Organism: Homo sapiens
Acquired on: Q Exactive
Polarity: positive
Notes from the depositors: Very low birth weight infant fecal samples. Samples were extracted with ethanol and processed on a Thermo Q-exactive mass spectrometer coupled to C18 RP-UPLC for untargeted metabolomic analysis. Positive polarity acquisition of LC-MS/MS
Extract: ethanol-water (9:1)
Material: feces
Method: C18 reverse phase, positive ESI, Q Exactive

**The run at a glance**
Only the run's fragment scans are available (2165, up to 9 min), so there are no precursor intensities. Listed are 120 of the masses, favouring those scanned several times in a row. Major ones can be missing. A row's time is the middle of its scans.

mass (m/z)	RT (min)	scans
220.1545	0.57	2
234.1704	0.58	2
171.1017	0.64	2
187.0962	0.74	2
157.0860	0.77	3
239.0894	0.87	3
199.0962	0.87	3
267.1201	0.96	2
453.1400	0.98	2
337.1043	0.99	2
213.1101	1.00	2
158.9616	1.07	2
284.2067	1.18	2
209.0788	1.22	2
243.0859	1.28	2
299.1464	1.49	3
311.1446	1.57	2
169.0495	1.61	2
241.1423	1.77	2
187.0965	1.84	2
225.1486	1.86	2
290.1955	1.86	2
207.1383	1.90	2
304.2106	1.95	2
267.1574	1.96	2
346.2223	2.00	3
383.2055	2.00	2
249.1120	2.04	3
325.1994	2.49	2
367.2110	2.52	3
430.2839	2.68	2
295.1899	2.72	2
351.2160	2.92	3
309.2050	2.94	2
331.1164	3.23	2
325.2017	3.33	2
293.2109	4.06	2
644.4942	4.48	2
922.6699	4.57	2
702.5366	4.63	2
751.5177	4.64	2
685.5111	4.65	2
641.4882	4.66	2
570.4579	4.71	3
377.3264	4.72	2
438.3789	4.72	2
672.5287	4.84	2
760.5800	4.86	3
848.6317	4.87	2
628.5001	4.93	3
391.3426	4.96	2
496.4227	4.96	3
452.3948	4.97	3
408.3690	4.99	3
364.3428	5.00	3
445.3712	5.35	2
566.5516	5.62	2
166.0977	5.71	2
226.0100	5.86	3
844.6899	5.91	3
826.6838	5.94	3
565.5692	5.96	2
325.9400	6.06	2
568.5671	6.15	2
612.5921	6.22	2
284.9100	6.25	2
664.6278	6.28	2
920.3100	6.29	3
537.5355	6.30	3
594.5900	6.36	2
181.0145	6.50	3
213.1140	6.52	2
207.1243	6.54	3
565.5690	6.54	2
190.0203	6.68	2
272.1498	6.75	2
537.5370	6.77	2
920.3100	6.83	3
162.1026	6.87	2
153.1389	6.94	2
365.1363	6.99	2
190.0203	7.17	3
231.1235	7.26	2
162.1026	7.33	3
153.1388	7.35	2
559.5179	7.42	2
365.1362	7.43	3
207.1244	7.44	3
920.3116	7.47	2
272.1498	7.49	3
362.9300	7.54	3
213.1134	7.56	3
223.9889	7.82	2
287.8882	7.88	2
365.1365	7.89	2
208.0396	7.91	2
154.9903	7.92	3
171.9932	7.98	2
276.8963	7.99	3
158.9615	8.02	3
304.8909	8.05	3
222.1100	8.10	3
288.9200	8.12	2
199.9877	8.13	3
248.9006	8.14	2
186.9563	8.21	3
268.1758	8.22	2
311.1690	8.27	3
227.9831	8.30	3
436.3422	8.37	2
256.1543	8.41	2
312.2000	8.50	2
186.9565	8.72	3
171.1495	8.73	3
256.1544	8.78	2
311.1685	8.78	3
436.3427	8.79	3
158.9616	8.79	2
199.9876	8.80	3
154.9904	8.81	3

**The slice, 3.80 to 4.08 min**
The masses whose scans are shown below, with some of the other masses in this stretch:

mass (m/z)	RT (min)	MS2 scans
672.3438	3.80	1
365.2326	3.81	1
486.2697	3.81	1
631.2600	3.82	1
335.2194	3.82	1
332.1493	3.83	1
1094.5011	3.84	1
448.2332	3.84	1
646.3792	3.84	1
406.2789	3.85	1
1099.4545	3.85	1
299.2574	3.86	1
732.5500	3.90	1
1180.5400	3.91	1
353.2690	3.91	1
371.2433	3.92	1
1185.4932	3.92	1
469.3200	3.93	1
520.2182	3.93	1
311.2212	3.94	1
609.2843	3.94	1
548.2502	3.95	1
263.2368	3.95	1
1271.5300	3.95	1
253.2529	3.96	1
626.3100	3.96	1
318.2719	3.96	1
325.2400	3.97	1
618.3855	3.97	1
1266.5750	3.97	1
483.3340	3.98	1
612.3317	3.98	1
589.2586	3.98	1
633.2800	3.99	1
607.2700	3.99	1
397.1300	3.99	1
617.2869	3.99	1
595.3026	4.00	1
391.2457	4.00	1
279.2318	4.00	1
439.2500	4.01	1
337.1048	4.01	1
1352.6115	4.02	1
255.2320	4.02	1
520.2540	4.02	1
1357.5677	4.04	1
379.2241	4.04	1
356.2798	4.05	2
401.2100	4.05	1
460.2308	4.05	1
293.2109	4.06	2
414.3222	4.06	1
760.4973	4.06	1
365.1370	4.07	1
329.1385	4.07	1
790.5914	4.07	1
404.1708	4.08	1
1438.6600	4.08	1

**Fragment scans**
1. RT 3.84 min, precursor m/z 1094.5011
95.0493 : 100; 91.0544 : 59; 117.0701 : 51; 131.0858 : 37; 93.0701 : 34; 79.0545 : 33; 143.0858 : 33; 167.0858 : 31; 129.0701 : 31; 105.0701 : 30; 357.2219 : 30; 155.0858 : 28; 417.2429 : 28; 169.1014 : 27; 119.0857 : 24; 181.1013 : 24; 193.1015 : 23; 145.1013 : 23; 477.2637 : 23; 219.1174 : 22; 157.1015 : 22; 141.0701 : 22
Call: Low-mass fragments fit 169.1014 C13H13+, 157.1015 C12H13+, 155.0858 C12H11+, 145.1013 C11H13+, 143.0858 C11H11+, 141.0701 C11H9+, 131.0858 C10H11+, 129.0701 C10H9+, 119.0857 C9H11+, 117.0701 C9H9+, 105.0701 C8H9+, 93.0701 C7H9+, 91.0544 C7H7+, 79.0545 C6H7+. No formula scored well. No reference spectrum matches.

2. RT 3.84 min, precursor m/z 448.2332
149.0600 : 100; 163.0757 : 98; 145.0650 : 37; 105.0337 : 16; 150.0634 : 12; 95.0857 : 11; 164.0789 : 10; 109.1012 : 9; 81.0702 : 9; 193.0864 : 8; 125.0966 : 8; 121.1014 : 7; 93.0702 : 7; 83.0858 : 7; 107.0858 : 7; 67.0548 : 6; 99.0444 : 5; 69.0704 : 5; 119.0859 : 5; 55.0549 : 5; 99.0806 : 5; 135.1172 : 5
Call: Ion C24H34NO7+, likely [M+NH4]+ of C24H30O7; structure open. A better scan would help confirm this.
Peak formulas, by exact mass:
- 193.0864 C11H13O3+
- 163.0757 C10H11O2+
- 149.0600 C9H9O2+
- 145.0650 C10H9O+
- 135.1172 C10H15+
- 125.0966 C8H13O+
- 121.1014 C9H13+
- 119.0859 C9H11+
- 109.1012 C8H13+
- 107.0858 C8H11+
- 105.0337 C7H5O+
- 99.0806 C6H11O+
- 99.0444 C5H7O2+
- 95.0857 C7H11+
- 93.0702 C7H9+
- 83.0858 C6H11+
- 81.0702 C6H9+
- 69.0704 C5H9+
- 67.0548 C5H7+
- 55.0549 C4H7+

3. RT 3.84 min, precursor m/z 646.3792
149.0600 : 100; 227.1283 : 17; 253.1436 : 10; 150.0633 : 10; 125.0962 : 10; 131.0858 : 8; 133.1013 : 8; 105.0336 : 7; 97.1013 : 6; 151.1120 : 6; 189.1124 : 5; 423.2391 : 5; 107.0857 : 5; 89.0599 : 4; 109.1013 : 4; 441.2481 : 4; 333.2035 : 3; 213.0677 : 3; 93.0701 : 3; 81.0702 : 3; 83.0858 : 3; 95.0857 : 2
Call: Ion C32H56NO12+, likely [M+NH4]+ of C32H52O12; structure open.
Peak formulas, by exact mass:
- 441.2481 C23H37O8+
- 423.2391 C23H35O7+
- 253.1436 C14H21O4+
- 227.1283 C12H19O4+
- 189.1124 C9H17O4+
- 151.1120 C10H15O+
- 149.0600 C9H9O2+
- 133.1013 C10H13+
- 131.0858 C10H11+
- 125.0962 C8H13O+
- 109.1013 C8H13+
- 107.0857 C8H11+
- 105.0336 C7H5O+
- 97.1013 C7H13+
- 89.0599 C4H9O2+

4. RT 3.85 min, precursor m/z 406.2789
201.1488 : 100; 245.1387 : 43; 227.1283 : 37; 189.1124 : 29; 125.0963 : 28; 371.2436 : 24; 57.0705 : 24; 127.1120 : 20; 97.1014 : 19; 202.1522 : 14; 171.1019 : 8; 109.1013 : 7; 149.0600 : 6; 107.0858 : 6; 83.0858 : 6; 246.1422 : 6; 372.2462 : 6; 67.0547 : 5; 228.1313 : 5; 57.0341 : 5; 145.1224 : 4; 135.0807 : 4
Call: Ion formula probably C20H40NO7+.
Peak formulas, by exact mass:
- 371.2436 C20H35O6+ (H2O + NH3 lost)
- 245.1387 C12H21O5+
- 201.1488 C11H21O3+
- 189.1124 C9H17O4+
- 171.1019 C9H15O3+
- 149.0600 C9H9O2+
- 145.1224 C8H17O2+
- 127.1120 C8H15O+
- 125.0963 C8H13O+
- 109.1013 C8H13+
- 107.0858 C8H11+
- 97.1014 C7H13+
- 83.0858 C6H11+
- 67.0547 C5H7+
- 57.0705 C4H9+
- 57.0341 C3H5O+

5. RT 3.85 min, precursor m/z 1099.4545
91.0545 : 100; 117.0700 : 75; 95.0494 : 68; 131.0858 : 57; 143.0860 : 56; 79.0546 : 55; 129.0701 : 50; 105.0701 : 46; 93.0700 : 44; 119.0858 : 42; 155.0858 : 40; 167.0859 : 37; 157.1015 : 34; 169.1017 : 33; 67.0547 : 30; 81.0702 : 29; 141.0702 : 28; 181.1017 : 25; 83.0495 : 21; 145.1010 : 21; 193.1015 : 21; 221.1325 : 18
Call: Low-mass fragments fit 169.1017 C13H13+, 157.1015 C12H13+, 155.0858 C12H11+, 145.1010 C11H13+, 143.0860 C11H11+, 141.0702 C11H9+, 131.0858 C10H11+, 129.0701 C10H9+, 119.0858 C9H11+, 117.0700 C9H9+, 105.0701 C8H9+, 93.0700 C7H9+, 91.0545 C7H7+, 81.0702 C6H9+, 79.0546 C6H7+, 67.0547 C5H7+. No formula scored well. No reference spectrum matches.

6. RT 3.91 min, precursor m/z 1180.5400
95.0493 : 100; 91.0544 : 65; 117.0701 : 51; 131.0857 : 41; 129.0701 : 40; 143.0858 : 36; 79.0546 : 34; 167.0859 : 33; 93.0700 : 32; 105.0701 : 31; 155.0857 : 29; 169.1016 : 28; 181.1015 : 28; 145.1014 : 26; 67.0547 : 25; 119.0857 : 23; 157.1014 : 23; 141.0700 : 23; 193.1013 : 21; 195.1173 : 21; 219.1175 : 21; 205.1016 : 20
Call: Low-mass fragments fit 169.1016 C13H13+, 157.1014 C12H13+, 155.0857 C12H11+, 145.1014 C11H13+, 143.0858 C11H11+, 141.0700 C11H9+, 131.0857 C10H11+, 129.0701 C10H9+, 119.0857 C9H11+, 117.0701 C9H9+, 105.0701 C8H9+, 93.0700 C7H9+, 91.0544 C7H7+, 79.0546 C6H7+, 67.0547 C5H7+. No formula scored well. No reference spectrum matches.

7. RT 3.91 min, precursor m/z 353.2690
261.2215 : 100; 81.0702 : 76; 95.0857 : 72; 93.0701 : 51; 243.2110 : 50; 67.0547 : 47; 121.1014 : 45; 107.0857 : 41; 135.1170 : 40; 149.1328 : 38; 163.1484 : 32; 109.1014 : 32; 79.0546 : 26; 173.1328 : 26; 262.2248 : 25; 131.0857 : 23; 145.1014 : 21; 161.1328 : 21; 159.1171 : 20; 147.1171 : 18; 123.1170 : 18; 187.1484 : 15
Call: Tentatively the lipid MG 18:3 (C21H36O4, [M+H]+).
Peak formulas, by exact mass:
- 261.2215 C18H29O+ (C3H8O3 lost)
- 243.2110 C18H27+
- 187.1484 C14H19+
- 173.1328 C13H17+
- 163.1484 C12H19+
- 161.1328 C12H17+
- 159.1171 C12H15+
- 149.1328 C11H17+
- 147.1171 C11H15+
- 145.1014 C11H13+
- 135.1170 C10H15+
- 131.0857 C10H11+
- 123.1170 C9H15+
- 121.1014 C9H13+
- 109.1014 C8H13+
- 107.0857 C8H11+
- 95.0857 C7H11+
- 93.0701 C7H9+
- 81.0702 C6H9+
- 79.0546 C6H7+
- 67.0547 C5H7+

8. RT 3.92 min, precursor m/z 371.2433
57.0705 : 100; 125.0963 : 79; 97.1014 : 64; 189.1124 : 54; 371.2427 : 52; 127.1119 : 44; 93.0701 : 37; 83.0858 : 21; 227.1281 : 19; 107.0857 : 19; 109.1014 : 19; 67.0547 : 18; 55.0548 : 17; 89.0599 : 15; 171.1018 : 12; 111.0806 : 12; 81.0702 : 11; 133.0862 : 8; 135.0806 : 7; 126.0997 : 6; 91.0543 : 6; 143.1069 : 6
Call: Ion formula probably C20H35O6+.
Peak formulas, by exact mass:
- 371.2427 C20H35O6+ precursor
- 227.1281 C12H19O4+
- 189.1124 C9H17O4+
- 171.1018 C9H15O3+
- 143.1069 C8H15O2+
- 135.0806 C9H11O+
- 133.0862 C6H13O3+
- 127.1119 C8H15O+
- 125.0963 C8H13O+
- 111.0806 C7H11O+
- 109.1014 C8H13+
- 107.0857 C8H11+
- 97.1014 C7H13+
- 93.0701 C7H9+
- 91.0543 C7H7+
- 89.0599 C4H9O2+
- 83.0858 C6H11+
- 81.0702 C6H9+
- 67.0547 C5H7+
- 57.0705 C4H9+
- 55.0548 C4H7+

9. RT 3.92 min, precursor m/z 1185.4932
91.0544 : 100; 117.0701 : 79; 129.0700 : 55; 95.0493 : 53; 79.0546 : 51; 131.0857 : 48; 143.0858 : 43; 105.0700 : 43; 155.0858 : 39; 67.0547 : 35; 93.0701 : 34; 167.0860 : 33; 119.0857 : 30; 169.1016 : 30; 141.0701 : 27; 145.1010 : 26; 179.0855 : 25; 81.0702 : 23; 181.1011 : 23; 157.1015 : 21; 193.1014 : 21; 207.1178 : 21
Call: Low-mass fragments fit 169.1016 C13H13+, 157.1015 C12H13+, 155.0858 C12H11+, 145.1010 C11H13+, 143.0858 C11H11+, 141.0701 C11H9+, 131.0857 C10H11+, 129.0700 C10H9+, 119.0857 C9H11+, 117.0701 C9H9+, 105.0700 C8H9+, 93.0701 C7H9+, 91.0544 C7H7+, 81.0702 C6H9+, 79.0546 C6H7+, 67.0547 C5H7+. No formula scored well. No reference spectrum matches.

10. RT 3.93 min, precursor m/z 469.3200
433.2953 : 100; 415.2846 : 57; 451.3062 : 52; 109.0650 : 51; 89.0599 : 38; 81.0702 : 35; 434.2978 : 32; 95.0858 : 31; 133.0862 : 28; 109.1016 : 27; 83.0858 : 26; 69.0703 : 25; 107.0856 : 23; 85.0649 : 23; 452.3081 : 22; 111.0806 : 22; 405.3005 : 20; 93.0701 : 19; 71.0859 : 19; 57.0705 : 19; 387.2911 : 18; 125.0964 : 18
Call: Ion formula probably C23H49O7S+. A better scan would help confirm this.
Peak formulas, by exact mass:
- 451.3062 C23H47O6S+ (H2O lost)
- 387.2911 C22H43O3S+
- 133.0862 C6H13O3+
- 125.0964 C8H13O+
- 111.0806 C7H11O+
- 109.1016 C8H13+
- 109.0650 C7H9O+
- 107.0856 C8H11+
- 95.0858 C7H11+
- 93.0701 C7H9+
- 89.0599 C4H9O2+
- 85.0649 C5H9O+
- 83.0858 C6H11+
- 81.0702 C6H9+
- 71.0859 C5H11+
- 69.0703 C5H9+
- 57.0705 C4H9+
Candidates for C23H48O7S [M+H]+, with the chance of each:
- OCCOCCOCCOCCOCCOCCOCCCCCCCCCCCS, p=0.30
- CCCCCCCCCCC(S)OCCOCCOCCOCCOCCOCCO, p=0.03
- none of these, p=0.67

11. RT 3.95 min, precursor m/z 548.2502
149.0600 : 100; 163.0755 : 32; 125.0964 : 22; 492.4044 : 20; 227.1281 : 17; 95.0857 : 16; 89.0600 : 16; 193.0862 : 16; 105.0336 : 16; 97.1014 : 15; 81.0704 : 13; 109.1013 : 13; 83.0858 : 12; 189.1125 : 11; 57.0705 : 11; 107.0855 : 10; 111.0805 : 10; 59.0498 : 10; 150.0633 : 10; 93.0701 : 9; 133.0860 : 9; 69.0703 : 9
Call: Ion formula probably C28H38NO10+.
Peak formulas, by exact mass:
- 227.1281 C12H19O4+
- 193.0862 C11H13O3+
- 189.1125 C9H17O4+
- 163.0755 C10H11O2+
- 149.0600 C9H9O2+
- 133.0860 C6H13O3+
- 125.0964 C8H13O+
- 111.0805 C7H11O+
- 109.1013 C8H13+
- 107.0855 C8H11+
- 105.0336 C7H5O+
- 97.1014 C7H13+
- 95.0857 C7H11+
- 93.0701 C7H9+
- 89.0600 C4H9O2+
- 83.0858 C6H11+
- 81.0704 C6H9+
- 69.0703 C5H9+
- 59.0498 C3H7O+
- 57.0705 C4H9+

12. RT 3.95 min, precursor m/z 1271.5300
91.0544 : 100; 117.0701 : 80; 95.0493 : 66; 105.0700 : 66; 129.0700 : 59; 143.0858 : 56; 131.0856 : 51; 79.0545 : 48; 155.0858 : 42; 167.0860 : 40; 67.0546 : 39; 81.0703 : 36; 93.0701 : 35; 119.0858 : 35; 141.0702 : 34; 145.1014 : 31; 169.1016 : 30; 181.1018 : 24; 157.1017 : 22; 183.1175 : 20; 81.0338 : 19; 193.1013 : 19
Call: Low-mass fragments fit 169.1016 C13H13+, 157.1017 C12H13+, 155.0858 C12H11+, 145.1014 C11H13+, 143.0858 C11H11+, 141.0702 C11H9+, 131.0856 C10H11+, 129.0700 C10H9+, 119.0858 C9H11+, 117.0701 C9H9+, 105.0700 C8H9+, 93.0701 C7H9+, 91.0544 C7H7+, 81.0703 C6H9+, 79.0545 C6H7+, 67.0546 C5H7+. No formula scored well. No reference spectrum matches.

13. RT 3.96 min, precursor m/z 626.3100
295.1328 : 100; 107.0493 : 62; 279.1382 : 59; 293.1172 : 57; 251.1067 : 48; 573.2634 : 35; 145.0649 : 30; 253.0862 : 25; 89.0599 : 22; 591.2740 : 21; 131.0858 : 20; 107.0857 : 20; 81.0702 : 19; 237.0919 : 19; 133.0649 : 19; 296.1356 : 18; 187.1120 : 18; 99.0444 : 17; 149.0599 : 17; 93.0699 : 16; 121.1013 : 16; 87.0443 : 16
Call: Ion formula probably C38H44NO7+. Another ion of the same compound would help confirm this.
Peak formulas, by exact mass:
- 591.2740 C38H39O6+ (H2O + NH3 lost)
- 573.2634 C38H37O5+ (2 H2O + NH3 lost)
- 295.1328 C19H19O3+
- 293.1172 C19H17O3+
- 279.1382 C19H19O2+
- 253.0862 C16H13O3+
- 251.1067 C17H15O2+
- 237.0919 C16H13O2+
- 187.1120 C13H15O+
- 149.0599 C9H9O2+
- 145.0649 C10H9O+
- 133.0649 C9H9O+
- 131.0858 C10H11+
- 121.1013 C9H13+
- 107.0857 C8H11+
- 107.0493 C7H7O+
- 99.0444 C5H7O2+
- 93.0699 C7H9+
- 87.0443 C4H7O2+
- 81.0702 C6H9+

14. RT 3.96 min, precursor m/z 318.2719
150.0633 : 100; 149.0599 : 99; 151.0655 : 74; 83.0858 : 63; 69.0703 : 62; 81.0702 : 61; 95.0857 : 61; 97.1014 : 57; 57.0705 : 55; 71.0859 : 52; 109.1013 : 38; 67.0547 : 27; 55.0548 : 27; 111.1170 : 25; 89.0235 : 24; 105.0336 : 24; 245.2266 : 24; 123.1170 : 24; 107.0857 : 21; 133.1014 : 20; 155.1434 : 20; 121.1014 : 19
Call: Low-mass fragments fit 111.1170 C8H15+, 109.1013 C8H13+, 107.0857 C8H11+, 97.1014 C7H13+, 95.0857 C7H11+, 89.0235 C3H5O3+, 83.0858 C6H11+, 81.0702 C6H9+, 71.0859 C5H11+, 69.0703 C5H9+, 67.0547 C5H7+, 57.0705 C4H9+, 55.0548 C4H7+. No formula scored well. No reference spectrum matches.

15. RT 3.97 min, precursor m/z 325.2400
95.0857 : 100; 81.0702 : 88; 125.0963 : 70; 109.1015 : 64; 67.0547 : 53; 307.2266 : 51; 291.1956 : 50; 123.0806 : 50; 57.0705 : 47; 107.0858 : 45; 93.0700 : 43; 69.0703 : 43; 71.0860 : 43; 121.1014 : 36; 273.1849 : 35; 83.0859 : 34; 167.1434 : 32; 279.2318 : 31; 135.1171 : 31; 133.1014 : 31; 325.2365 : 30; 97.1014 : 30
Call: Ion formula probably C19H33O4+.
Peak formulas, by exact mass:
- 325.2365 C19H33O4+ precursor
- 307.2266 C19H31O3+ (H2O lost)
- 291.1956 C18H27O3+
- 279.2318 C18H31O2+ (CH2O2 lost)
- 273.1849 C18H25O2+
- 167.1434 C11H19O+
- 135.1171 C10H15+
- 133.1014 C10H13+
- 125.0963 C8H13O+
- 123.0806 C8H11O+
- 121.1014 C9H13+
- 109.1015 C8H13+
- 107.0858 C8H11+
- 97.1014 C7H13+
- 95.0857 C7H11+
- 93.0700 C7H9+
- 83.0859 C6H11+
- 81.0702 C6H9+
- 71.0860 C5H11+
- 69.0703 C5H9+
- 67.0547 C5H7+
- 57.0705 C4H9+

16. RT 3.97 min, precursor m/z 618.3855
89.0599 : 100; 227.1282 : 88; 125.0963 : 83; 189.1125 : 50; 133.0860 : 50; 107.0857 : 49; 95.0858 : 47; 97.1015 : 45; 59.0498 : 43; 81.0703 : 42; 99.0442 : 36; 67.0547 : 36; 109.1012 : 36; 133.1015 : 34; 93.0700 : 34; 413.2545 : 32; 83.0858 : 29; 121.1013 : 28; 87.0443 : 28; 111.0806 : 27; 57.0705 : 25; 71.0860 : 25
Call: Ion formula probably C31H56NO11+.
Peak formulas, by exact mass:
- 413.2545 C22H37O7+
- 227.1282 C12H19O4+
- 189.1125 C9H17O4+
- 133.1015 C10H13+
- 133.0860 C6H13O3+
- 125.0963 C8H13O+
- 121.1013 C9H13+
- 111.0806 C7H11O+
- 109.1012 C8H13+
- 107.0857 C8H11+
- 99.0442 C5H7O2+
- 97.1015 C7H13+
- 95.0858 C7H11+
- 93.0700 C7H9+
- 89.0599 C4H9O2+
- 87.0443 C4H7O2+
- 83.0858 C6H11+
- 81.0703 C6H9+
- 71.0860 C5H11+
- 67.0547 C5H7+
- 59.0498 C3H7O+
- 57.0705 C4H9+

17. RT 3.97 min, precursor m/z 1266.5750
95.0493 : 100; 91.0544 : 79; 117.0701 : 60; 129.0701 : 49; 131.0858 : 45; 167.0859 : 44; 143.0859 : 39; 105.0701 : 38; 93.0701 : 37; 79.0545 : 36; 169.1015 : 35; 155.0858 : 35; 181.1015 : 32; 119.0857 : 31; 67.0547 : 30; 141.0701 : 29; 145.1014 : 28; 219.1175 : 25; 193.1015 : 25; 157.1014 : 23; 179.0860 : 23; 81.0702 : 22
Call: Low-mass fragments fit 169.1015 C13H13+, 157.1014 C12H13+, 155.0858 C12H11+, 145.1014 C11H13+, 143.0859 C11H11+, 141.0701 C11H9+, 131.0858 C10H11+, 129.0701 C10H9+, 119.0857 C9H11+, 117.0701 C9H9+, 105.0701 C8H9+, 93.0701 C7H9+, 91.0544 C7H7+, 81.0702 C6H9+, 79.0545 C6H7+, 67.0547 C5H7+. No formula scored well. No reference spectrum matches.

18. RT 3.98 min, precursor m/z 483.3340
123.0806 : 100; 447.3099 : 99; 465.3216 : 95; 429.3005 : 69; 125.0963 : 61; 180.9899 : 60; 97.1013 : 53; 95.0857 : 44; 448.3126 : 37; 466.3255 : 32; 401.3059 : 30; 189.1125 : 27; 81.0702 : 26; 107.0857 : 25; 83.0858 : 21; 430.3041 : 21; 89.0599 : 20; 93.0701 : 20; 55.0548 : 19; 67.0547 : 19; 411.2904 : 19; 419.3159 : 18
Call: Ion formula probably C27H47O7+. A better scan would help confirm this.
Peak formulas, by exact mass:
- 465.3216 C27H45O6+ (H2O lost)
- 447.3099 C27H43O5+ (2 H2O lost)
- 429.3005 C27H41O4+ (3 H2O lost)
- 419.3159 C26H43O4+ (CH2O2 + H2O lost)
- 411.2904 C27H39O3+
- 401.3059 C26H41O3+
- 189.1125 C9H17O4+
- 125.0963 C8H13O+
- 123.0806 C8H11O+
- 107.0857 C8H11+
- 97.1013 C7H13+
- 95.0857 C7H11+
- 93.0701 C7H9+
- 83.0858 C6H11+
- 81.0702 C6H9+
- 67.0547 C5H7+
- 55.0548 C4H7+

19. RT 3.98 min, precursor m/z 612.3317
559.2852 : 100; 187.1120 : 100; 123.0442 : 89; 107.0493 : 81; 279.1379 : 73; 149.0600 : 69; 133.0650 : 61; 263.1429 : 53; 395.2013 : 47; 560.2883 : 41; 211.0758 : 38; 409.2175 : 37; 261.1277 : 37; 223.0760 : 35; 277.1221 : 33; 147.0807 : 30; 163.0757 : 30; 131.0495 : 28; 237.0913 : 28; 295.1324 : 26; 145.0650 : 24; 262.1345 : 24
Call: Ion C38H46NO6+, likely [M+NH4]+ of C38H42O6; structure open.
Peak formulas, by exact mass:
- 559.2852 C38H39O4+ (2 H2O + NH3 lost)
- 409.2175 C29H29O2+
- 395.2013 C28H27O2+
- 295.1324 C19H19O3+
- 279.1379 C19H19O2+
- 277.1221 C19H17O2+
- 263.1429 C19H19O+
- 262.1345 C19H18O+•
- 261.1277 C19H17O+
- 237.0913 C16H13O2+
- 223.0760 C15H11O2+
- 211.0758 C14H11O2+
- 187.1120 C13H15O+
- 163.0757 C10H11O2+
- 149.0600 C9H9O2+
- 147.0807 C10H11O+
- 145.0650 C10H9O+
- 133.0650 C9H9O+
- 131.0495 C9H7O+
- 123.0442 C7H7O2+
- 107.0493 C7H7O+

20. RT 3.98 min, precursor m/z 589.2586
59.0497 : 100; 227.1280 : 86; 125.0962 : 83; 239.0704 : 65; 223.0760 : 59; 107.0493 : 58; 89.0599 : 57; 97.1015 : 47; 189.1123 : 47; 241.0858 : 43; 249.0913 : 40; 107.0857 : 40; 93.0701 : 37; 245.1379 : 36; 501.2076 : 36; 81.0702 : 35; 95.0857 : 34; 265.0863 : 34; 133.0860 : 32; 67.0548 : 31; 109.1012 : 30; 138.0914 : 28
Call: Low-mass fragments fit 109.1012 C8H13+, 107.0857 C8H11+, 97.1015 C7H13+, 95.0857 C7H11+, 93.0701 C7H9+, 89.0599 C4H9O2+, 81.0702 C6H9+, 67.0548 C5H7+, 59.0497 C3H7O+. No formula scored well. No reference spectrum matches.

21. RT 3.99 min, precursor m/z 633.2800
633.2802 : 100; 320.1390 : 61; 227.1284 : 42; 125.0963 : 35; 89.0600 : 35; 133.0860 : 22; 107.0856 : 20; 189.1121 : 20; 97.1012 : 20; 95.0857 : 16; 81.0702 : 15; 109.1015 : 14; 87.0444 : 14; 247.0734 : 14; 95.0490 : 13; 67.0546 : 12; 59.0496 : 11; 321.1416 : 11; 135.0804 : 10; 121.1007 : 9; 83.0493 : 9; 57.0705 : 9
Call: Ion formula probably C38H42NaO7+. Another ion of the same compound would help confirm this.
Peak formulas, by exact mass:
- 633.2802 C38H42NaO7+ precursor
- 247.0734 C15H12NaO2+
- 227.1284 C12H19O4+
- 189.1121 C9H17O4+
- 135.0804 C9H11O+
- 125.0963 C8H13O+
- 121.1007 C9H13+
- 109.1015 C8H13+
- 107.0856 C8H11+
- 97.1012 C7H13+
- 95.0857 C7H11+
- 95.0490 C6H7O+
- 87.0444 C4H7O2+
- 83.0493 C5H7O+
- 81.0702 C6H9+
- 67.0546 C5H7+
- 59.0496 C3H7O+
- 57.0705 C4H9+

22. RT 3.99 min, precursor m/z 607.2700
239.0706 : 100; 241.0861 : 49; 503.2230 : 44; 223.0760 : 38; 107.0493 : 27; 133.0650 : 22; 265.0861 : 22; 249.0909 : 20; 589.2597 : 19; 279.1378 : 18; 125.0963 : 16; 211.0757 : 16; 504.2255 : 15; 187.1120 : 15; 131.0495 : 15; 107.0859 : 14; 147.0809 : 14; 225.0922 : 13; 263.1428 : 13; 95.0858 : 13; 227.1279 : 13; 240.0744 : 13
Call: Precursor loses H2O to 589.2597. Candidate ion formulas, none certain: C38H39O7+, score 0.54; C26H43N2O14+, score 0.26. The first would be C38H38O7 as [M+H]+. Assuming C38H39O7+: fragment formulas: 589.2597 C38H37O6+, 503.2230 C34H31O4+, 279.1378 C19H19O2+, 265.0861 C17H13O3+, 263.1428 C19H19O+, 249.0909 C17H13O2+, 241.0861 C15H13O3+, 239.0706 C15H11O3+, 227.1279 C12H19O4+, 225.0922 C15H13O2+, 223.0760 C15H11O2+, 211.0757 C14H11O2+, 187.1120 C13H15O+, 147.0809 C10H11O+, 133.0650 C9H9O+, 131.0495 C9H7O+, 125.0963 C8H13O+, 107.0859 C8H11+, 107.0493 C7H7O+, 95.0858 C7H11+. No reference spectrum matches.

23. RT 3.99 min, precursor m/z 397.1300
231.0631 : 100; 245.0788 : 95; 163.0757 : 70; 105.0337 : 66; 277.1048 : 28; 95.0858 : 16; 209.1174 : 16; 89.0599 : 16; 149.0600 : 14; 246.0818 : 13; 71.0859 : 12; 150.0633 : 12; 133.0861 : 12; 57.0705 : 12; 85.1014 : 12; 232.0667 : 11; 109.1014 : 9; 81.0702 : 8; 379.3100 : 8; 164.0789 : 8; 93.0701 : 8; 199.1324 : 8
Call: Low-mass fragments fit 109.1014 C8H13+, 95.0858 C7H11+, 93.0701 C7H9+, 89.0599 C4H9O2+, 85.1014 C6H13+, 81.0702 C6H9+, 71.0859 C5H11+, 57.0705 C4H9+. No formula scored well. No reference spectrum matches.

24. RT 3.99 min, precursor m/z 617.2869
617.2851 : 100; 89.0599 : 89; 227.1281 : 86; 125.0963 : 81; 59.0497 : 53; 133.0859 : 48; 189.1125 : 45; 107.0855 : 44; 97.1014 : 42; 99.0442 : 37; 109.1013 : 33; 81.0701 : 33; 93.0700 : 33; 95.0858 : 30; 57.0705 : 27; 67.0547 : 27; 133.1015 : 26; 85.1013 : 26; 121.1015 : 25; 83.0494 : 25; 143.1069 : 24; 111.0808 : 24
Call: Appears at about the same time as scan 19, and together they fit one molecule, C38H42O6, as [M+NH4]+ there and [M+Na]+ here. So this ion is probably C38H42NaO6+.
Peak formulas, by exact mass:
- 617.2851 C38H42NaO6+ precursor
- 227.1281 C12H19O4+
- 189.1125 C9H17O4+
- 143.1069 C8H15O2+
- 133.1015 C10H13+
- 125.0963 C8H13O+
- 121.1015 C9H13+
- 111.0808 C7H11O+
- 109.1013 C8H13+
- 107.0855 C8H11+
- 99.0442 C5H7O2+
- 97.1014 C7H13+
- 95.0858 C7H11+
- 93.0700 C7H9+
- 85.1013 C6H13+
- 83.0494 C5H7O+
- 81.0701 C6H9+
- 67.0547 C5H7+
- 59.0497 C3H7O+
- 57.0705 C4H9+

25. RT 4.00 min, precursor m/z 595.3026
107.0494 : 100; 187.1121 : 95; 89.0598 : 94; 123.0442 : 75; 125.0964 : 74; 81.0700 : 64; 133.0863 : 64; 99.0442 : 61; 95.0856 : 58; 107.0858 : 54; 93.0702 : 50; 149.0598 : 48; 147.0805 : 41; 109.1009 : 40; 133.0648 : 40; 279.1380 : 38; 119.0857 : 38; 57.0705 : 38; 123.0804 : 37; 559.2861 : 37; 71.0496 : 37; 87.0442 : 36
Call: Ion formula probably C38H43O6+. Another ion of the same compound would help confirm this.
Peak formulas, by exact mass:
- 559.2861 C38H39O4+ (2 H2O lost)
- 279.1380 C19H19O2+
- 187.1121 C13H15O+
- 149.0598 C9H9O2+
- 147.0805 C10H11O+
- 133.0648 C9H9O+
- 125.0964 C8H13O+
- 123.0804 C8H11O+
- 123.0442 C7H7O2+
- 119.0857 C9H11+
- 109.1009 C8H13+
- 107.0858 C8H11+
- 107.0494 C7H7O+
- 99.0442 C5H7O2+
- 95.0856 C7H11+
- 93.0702 C7H9+
- 87.0442 C4H7O2+
- 81.0700 C6H9+
- 71.0496 C4H7O+
- 57.0705 C4H9+

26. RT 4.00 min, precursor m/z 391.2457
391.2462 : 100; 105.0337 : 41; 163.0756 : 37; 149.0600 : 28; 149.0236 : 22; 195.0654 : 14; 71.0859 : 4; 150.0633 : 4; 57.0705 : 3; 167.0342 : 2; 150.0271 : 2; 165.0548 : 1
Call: Ion formula probably C21H36NaO5+. A better scan would help confirm this.
Peak formulas, by exact mass:
- 391.2462 C21H36NaO5+ precursor
- 195.0654 C10H11O4+
- 167.0342 C8H7O4+
- 163.0756 C10H11O2+
- 149.0600 C9H9O2+
- 149.0236 C8H5O3+
- 105.0337 C7H5O+
- 71.0859 C5H11+
- 57.0705 C4H9+

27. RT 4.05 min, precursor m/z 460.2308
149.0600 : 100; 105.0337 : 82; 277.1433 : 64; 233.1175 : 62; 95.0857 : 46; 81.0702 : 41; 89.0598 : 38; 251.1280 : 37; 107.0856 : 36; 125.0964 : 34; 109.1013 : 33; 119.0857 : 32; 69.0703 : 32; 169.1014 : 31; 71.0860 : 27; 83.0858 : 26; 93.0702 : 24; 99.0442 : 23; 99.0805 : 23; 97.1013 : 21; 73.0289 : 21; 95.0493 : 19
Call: Ion C25H34NO7+, likely [M+NH4]+ of C25H30O7; structure open.
Peak formulas, by exact mass:
- 277.1433 C16H21O4+
- 251.1280 C14H19O4+
- 233.1175 C14H17O3+
- 169.1014 C13H13+
- 149.0600 C9H9O2+
- 125.0964 C8H13O+
- 119.0857 C9H11+
- 109.1013 C8H13+
- 107.0856 C8H11+
- 105.0337 C7H5O+
- 99.0805 C6H11O+
- 99.0442 C5H7O2+
- 97.1013 C7H13+
- 95.0857 C7H11+
- 95.0493 C6H7O+
- 93.0702 C7H9+
- 83.0858 C6H11+
- 81.0702 C6H9+
- 73.0289 C3H5O2+
- 71.0860 C5H11+
- 69.0703 C5H9+

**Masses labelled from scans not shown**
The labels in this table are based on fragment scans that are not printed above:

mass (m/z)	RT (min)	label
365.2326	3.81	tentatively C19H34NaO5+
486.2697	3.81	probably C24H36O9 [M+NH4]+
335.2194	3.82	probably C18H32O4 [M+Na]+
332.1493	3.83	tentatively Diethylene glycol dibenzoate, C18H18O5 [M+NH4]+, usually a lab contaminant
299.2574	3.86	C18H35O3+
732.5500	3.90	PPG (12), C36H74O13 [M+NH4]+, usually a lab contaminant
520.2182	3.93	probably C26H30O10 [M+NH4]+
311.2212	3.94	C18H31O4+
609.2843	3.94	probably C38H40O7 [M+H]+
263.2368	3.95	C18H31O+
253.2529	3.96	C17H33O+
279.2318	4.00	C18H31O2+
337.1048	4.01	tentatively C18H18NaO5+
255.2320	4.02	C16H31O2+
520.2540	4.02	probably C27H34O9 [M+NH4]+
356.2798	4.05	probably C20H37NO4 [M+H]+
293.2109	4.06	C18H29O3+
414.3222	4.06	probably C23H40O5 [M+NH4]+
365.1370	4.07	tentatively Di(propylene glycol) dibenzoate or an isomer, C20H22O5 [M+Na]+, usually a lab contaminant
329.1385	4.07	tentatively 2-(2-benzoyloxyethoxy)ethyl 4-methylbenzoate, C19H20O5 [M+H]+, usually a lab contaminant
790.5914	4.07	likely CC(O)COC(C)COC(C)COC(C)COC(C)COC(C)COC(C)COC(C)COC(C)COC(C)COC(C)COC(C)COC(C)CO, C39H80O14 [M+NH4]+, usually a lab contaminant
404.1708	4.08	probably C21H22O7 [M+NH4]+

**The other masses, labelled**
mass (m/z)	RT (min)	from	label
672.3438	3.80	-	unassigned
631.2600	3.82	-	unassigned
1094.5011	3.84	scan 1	unassigned
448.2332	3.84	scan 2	probably C24H30O7 [M+NH4]+
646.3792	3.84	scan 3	probably C32H52O12 [M+NH4]+
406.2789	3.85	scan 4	tentatively C20H40NO7+
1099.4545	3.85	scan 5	unassigned
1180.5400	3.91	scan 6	unassigned
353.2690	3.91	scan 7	tentatively MG 18:3, C21H36O4 [M+H]+
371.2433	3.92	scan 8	tentatively C20H35O6+
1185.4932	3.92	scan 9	unassigned
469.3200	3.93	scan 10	tentatively C23H49O7S+
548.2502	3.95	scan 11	tentatively C28H38NO10+
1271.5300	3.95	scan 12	unassigned
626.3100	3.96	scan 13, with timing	probably [M+NH4]+ of the molecule that gives 609.2843 (C38H40O7)
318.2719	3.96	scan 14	unassigned
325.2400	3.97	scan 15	tentatively C19H33O4+
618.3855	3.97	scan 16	tentatively C31H56NO11+
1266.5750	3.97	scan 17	unassigned
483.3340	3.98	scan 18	tentatively C27H47O7+
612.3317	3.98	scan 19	probably C38H42O6 [M+NH4]+
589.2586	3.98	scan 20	unassigned
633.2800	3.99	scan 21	tentatively C38H42NaO7+
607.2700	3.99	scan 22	unassigned
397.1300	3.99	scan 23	unassigned
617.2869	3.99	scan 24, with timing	probably [M+Na]+ of the molecule that gives 612.3317 (C38H42O6)
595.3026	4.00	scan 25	tentatively C38H43O6+
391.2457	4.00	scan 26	tentatively C21H36NaO5+
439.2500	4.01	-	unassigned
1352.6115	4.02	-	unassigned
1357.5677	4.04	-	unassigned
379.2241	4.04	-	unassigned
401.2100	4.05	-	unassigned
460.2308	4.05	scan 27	probably C25H30O7 [M+NH4]+
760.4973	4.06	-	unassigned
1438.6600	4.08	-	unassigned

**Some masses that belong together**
- At 3.94 min, 2 masses probably come from one molecule, C38H40O7: 609.2843 [M+H]+ and 626.3100 [M+NH4]+.
- At 3.98 min, 2 masses probably come from one molecule, C38H42O6: 612.3317 [M+NH4]+ and 617.2869 [M+Na]+.